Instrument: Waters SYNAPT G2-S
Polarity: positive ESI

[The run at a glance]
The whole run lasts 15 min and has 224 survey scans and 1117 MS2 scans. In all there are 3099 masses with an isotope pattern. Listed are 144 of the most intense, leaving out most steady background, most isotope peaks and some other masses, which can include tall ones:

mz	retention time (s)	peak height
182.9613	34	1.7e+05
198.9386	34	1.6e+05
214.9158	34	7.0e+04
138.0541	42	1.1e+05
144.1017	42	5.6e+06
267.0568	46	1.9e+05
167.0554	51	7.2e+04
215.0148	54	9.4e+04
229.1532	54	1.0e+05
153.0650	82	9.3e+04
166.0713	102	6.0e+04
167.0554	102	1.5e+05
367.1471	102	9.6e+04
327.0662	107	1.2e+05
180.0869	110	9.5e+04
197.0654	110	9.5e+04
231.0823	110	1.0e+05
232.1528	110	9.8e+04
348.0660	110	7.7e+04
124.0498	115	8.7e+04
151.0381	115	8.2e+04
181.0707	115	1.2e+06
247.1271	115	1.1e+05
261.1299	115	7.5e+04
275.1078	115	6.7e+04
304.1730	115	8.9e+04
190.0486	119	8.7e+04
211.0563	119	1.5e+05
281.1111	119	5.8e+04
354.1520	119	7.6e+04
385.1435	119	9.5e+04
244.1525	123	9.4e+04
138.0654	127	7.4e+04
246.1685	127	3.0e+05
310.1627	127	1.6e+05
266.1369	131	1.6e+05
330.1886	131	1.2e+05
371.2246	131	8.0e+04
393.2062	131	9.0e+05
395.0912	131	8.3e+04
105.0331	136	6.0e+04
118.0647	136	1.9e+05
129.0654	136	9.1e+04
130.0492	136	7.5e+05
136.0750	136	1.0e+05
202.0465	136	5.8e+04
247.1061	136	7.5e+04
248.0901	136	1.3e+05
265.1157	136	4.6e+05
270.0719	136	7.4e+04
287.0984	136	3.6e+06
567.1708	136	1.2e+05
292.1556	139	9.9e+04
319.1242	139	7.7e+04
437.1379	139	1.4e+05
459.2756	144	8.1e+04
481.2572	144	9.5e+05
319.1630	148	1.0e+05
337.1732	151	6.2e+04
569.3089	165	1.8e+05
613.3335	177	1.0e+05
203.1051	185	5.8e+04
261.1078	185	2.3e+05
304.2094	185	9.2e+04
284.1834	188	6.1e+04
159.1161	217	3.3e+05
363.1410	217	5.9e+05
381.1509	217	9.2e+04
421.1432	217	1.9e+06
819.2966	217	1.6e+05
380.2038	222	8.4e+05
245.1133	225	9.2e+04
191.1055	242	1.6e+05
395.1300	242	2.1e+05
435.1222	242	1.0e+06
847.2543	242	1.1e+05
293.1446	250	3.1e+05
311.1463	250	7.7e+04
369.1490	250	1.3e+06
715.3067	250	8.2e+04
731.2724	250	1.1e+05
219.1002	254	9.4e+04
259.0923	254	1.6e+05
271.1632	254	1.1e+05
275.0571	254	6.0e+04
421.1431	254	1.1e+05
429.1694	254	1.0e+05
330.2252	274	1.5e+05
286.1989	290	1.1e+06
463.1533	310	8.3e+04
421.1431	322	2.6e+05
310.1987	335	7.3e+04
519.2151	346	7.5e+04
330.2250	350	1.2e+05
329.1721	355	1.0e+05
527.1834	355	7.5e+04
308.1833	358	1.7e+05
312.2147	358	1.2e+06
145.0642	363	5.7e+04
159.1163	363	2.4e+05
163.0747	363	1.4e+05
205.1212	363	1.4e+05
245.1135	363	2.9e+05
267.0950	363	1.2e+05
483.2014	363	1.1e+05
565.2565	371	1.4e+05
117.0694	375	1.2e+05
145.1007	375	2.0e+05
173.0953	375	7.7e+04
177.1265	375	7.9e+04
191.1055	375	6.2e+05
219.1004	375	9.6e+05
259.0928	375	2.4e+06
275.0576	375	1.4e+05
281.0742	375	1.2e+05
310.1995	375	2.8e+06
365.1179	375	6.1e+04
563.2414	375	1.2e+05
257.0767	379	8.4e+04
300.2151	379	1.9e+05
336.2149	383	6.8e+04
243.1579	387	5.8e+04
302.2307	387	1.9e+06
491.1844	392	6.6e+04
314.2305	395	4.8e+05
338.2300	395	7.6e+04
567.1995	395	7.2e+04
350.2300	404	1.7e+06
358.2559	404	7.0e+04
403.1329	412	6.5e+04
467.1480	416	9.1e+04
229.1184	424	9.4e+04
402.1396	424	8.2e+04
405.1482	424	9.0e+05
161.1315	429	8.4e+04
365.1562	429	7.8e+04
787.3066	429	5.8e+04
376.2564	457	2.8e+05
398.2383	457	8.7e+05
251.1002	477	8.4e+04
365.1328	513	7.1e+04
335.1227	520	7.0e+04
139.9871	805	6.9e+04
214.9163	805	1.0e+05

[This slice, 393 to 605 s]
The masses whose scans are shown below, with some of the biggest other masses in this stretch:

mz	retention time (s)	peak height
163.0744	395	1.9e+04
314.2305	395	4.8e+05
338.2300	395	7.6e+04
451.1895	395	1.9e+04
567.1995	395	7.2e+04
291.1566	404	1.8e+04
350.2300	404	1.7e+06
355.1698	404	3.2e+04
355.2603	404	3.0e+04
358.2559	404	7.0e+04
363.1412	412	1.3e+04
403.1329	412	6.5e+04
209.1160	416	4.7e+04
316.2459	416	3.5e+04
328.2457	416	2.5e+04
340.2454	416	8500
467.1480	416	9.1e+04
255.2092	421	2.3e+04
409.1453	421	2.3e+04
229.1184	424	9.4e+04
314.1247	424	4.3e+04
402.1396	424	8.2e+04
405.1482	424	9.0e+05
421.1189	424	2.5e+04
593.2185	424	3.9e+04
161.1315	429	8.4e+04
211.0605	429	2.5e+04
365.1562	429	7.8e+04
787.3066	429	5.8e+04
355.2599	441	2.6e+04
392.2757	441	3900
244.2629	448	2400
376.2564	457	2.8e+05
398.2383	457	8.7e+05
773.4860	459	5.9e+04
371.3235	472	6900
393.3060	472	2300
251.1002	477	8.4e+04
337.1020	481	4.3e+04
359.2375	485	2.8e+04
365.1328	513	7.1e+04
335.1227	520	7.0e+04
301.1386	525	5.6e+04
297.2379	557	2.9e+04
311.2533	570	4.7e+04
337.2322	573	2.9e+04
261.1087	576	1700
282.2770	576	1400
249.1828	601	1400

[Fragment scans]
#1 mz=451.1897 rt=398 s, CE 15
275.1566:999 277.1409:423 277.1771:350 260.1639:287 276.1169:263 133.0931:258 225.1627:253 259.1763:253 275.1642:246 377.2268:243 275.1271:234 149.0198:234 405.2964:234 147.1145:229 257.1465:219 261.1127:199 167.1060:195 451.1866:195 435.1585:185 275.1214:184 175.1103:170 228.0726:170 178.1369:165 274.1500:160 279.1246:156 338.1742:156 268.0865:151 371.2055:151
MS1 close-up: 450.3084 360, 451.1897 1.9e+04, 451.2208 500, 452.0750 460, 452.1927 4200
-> Mass differences fit C6H8O6 to 275.1566. Ranked ion formulas (unconfirmed): C22H31N2O6S+ 0.16.

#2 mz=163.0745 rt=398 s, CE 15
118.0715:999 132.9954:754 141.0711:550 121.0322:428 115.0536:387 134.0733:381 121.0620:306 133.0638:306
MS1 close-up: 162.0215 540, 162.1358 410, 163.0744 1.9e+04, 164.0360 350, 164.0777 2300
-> The ion is C10H11O2+. This scan alone may not settle the call. Much of the strong signal is not assigned to this ion.

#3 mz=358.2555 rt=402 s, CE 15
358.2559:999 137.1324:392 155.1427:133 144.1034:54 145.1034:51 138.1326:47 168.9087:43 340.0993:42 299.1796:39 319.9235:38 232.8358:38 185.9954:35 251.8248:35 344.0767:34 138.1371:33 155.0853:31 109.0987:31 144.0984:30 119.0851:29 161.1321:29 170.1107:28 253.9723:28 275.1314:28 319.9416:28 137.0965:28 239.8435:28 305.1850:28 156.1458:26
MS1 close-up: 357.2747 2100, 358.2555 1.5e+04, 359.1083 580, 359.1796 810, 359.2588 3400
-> C19H36NO5+; most likely C19H35NO5 as [M+H]+. No structure assigned. This scan alone may not settle the call. (p = 0.74).
Annotated peaks: 358.2559: C19H36NO5+ precursor; 161.1321: C12H17+; 155.1427: C10H19O+; 155.0853: C12H11+; 144.1034: C7H14NO2+; 137.1324: C10H17+; 137.0965: C9H13O+; 119.0851: C9H11+

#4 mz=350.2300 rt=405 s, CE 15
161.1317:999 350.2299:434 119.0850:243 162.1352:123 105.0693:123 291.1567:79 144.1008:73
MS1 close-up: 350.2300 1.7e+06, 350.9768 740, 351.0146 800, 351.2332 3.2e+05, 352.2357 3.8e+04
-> The ion is C20H32NO4+. (p = 0.99).
Annotated peaks: 350.2299: C20H32NO4+ precursor; 161.1317: C12H17+ (loss of C8H15NO4); 144.1008: C7H14NO2+; 119.0850: C9H11+; 105.0693: C8H9+

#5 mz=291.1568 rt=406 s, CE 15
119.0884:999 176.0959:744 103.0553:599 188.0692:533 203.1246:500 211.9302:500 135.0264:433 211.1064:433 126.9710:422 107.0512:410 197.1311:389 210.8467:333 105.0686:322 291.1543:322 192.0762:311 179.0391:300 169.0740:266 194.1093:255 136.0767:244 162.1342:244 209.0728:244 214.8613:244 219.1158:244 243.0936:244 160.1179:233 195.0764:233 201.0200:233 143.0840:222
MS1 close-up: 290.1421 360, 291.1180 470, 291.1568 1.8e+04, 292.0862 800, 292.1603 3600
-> Tentative composition C17H23O4+. The call may need more than this one scan. Much of the strong signal is not assigned to this ion.

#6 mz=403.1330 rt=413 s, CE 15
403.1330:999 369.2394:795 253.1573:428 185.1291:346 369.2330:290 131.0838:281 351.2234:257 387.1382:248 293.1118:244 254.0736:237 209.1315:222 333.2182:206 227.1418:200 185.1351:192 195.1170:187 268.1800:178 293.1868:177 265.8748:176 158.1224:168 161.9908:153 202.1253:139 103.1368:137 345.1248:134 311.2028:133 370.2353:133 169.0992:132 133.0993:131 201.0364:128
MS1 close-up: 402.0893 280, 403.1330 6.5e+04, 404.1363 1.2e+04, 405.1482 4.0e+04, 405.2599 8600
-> No confident match or formula.

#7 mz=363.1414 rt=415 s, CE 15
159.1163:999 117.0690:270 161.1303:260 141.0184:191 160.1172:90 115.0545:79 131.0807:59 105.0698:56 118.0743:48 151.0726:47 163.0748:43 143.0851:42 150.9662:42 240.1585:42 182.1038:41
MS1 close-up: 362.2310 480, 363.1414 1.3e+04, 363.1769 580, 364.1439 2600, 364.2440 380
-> The ion is C19H23O7+. This scan alone may not settle the call. (p = 0.96).
Annotated peaks: 163.0748: C10H11O2+; 159.1163: C12H15+; 143.0851: C11H11+; 141.0184: C6H5O4+; 117.0690: C9H9+; 115.0545: C9H7+; 105.0698: C8H9+

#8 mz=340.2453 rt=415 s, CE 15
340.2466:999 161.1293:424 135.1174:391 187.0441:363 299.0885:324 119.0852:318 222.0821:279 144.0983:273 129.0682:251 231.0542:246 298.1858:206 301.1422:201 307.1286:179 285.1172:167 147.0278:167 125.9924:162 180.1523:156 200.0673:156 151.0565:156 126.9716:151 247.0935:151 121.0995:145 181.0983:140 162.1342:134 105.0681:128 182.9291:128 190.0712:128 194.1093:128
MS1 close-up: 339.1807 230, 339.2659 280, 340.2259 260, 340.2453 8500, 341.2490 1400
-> Tentative composition C19H34NO4+. This scan alone may not settle the call. Much of the strong signal is not assigned to this ion.

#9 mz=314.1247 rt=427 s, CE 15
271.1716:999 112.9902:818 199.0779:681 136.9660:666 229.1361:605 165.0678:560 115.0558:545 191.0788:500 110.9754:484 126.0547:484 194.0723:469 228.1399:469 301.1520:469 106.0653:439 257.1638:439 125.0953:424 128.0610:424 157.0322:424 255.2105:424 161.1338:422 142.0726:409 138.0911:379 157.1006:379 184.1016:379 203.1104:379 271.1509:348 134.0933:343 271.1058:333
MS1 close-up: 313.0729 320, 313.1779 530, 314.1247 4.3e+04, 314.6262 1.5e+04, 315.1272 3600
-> Mass differences fit C6H8O6 to 138.0911. Low-mass fragments fit 161.1338 C12H17+, 106.0653 C7H8N+.

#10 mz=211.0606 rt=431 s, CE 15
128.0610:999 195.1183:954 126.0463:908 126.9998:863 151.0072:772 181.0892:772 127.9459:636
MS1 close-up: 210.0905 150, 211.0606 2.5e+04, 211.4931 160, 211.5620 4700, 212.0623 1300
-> Reads as multiply charged ion. Another ion of the same compound would help confirm this. (p = 0.90)

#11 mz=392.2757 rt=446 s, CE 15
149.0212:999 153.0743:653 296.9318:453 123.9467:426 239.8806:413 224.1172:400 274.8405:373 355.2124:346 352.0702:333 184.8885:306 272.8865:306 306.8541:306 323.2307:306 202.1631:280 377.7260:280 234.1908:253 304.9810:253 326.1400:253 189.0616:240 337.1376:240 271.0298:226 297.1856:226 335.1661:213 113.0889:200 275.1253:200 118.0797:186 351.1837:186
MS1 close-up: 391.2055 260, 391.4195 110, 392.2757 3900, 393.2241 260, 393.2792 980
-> Tentative composition C23H38NO4+. This scan alone may not settle the call. Much of the strong signal is not assigned to this ion.

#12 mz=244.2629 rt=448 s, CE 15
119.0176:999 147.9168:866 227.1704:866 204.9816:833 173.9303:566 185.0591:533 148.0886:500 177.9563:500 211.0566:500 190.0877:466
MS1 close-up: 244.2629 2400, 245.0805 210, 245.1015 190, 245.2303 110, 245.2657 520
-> Tentative composition C15H34NO+. Much of the strong signal is not assigned to this ion.

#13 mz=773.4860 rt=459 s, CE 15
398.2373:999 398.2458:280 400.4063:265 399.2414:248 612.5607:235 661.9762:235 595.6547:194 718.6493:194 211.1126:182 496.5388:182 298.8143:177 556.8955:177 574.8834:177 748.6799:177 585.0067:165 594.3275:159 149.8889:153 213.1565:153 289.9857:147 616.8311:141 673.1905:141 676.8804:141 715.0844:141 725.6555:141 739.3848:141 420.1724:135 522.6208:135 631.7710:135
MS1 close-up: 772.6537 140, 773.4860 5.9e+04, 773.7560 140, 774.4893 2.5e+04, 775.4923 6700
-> Tentative composition C42H66N6NaO6+. Another ion of the same compound would help confirm this. Much of the strong signal is not assigned to this ion.

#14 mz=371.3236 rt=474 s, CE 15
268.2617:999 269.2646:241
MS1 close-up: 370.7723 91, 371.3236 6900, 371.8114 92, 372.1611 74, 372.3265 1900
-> The ion is C21H43N2O3+. (p = 0.99).
Annotated peaks: 268.2617: C17H34NO+ (loss of C4H9NO2)

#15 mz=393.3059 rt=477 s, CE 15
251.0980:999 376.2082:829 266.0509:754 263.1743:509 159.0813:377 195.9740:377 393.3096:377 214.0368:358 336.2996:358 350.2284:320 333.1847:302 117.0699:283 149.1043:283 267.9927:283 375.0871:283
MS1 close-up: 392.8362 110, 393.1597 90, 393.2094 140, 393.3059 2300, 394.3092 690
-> Tentative composition C21H42N2NaO3+. Another ion of the same compound would help confirm this. Much of the strong signal is not assigned to this ion.

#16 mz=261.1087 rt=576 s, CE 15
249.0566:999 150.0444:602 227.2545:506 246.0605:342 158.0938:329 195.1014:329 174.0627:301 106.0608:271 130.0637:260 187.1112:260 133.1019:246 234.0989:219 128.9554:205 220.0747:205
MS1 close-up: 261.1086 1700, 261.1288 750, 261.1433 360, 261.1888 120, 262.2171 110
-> Low-mass fragments fit 133.1019 C10H13+. The spectrum may be mixed.

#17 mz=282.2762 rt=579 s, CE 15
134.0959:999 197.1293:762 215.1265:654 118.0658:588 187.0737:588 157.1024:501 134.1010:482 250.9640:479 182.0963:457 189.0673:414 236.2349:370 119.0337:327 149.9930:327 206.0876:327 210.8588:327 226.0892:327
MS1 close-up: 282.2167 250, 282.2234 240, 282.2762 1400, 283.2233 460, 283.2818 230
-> Tentative composition C18H36NO+. This scan alone may not settle the call. Much of the strong signal is not assigned to this ion.

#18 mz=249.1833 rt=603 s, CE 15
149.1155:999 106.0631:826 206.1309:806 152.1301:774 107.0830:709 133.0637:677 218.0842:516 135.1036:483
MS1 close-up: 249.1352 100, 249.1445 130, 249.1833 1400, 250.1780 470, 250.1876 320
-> Tentative composition C16H25O2+. This scan alone may not settle the call. Much of the strong signal is not assigned to this ion.

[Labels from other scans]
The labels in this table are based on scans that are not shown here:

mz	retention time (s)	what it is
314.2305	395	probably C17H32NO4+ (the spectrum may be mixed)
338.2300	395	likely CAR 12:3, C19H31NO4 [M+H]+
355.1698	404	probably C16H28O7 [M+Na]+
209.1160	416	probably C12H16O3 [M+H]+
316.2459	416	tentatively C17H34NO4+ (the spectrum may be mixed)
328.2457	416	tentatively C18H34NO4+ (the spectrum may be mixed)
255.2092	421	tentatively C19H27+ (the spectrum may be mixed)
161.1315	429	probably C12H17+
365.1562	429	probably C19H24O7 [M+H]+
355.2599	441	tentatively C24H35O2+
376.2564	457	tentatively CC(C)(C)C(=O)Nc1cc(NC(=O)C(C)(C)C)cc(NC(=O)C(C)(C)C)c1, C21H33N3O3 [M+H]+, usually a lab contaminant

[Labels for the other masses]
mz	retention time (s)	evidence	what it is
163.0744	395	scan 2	probably C10H11O2+ (the spectrum may be mixed)
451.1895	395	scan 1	unlabelled
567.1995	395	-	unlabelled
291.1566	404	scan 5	tentatively C17H23O4+ (the spectrum may be mixed)
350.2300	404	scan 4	C20H32NO4+
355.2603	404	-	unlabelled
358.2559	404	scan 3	probably C19H35NO5 [M+H]+
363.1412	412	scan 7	probably C19H23O7+
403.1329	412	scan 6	unlabelled
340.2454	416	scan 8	tentatively C19H34NO4+ (the spectrum may be mixed)
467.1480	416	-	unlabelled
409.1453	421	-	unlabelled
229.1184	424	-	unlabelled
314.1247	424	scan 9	unlabelled
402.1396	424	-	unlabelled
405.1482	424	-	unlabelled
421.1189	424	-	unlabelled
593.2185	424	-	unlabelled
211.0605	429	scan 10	probably a multiply charged ion
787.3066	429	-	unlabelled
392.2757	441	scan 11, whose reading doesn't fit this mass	unlabelled
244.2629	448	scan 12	tentatively C15H34NO+ (the spectrum may be mixed)
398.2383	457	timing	probably [M+Na]+ of the molecule that gives 376.2564 (C21H33N3O3), usually a lab contaminant
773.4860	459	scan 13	tentatively C42H66N6NaO6+ (the spectrum may be mixed)
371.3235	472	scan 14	C21H43N2O3+
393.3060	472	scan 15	tentatively C21H42N2NaO3+ (the spectrum may be mixed)
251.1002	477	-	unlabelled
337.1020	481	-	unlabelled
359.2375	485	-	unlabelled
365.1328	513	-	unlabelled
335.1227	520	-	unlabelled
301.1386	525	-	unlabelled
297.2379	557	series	probably a PEG-type polymer or detergent, one of a series with steps of C2H4O
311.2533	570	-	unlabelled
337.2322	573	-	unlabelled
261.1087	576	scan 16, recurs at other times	unlabelled (perhaps background, or a peak's tail)
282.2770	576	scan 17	tentatively C18H36NO+ (the spectrum may be mixed)
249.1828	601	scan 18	tentatively C16H25O2+ (the spectrum may be mixed)

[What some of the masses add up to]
- At 457 s, 2 masses probably come from one molecule, tentatively CC(C)(C)C(=O)Nc1cc(NC(=O)C(C)(C)C)cc(NC(=O)C(C)(C)C)c1 (C21H33N3O3), usually a lab contaminant: 376.2564 [M+H]+ and 398.2383 [M+Na]+.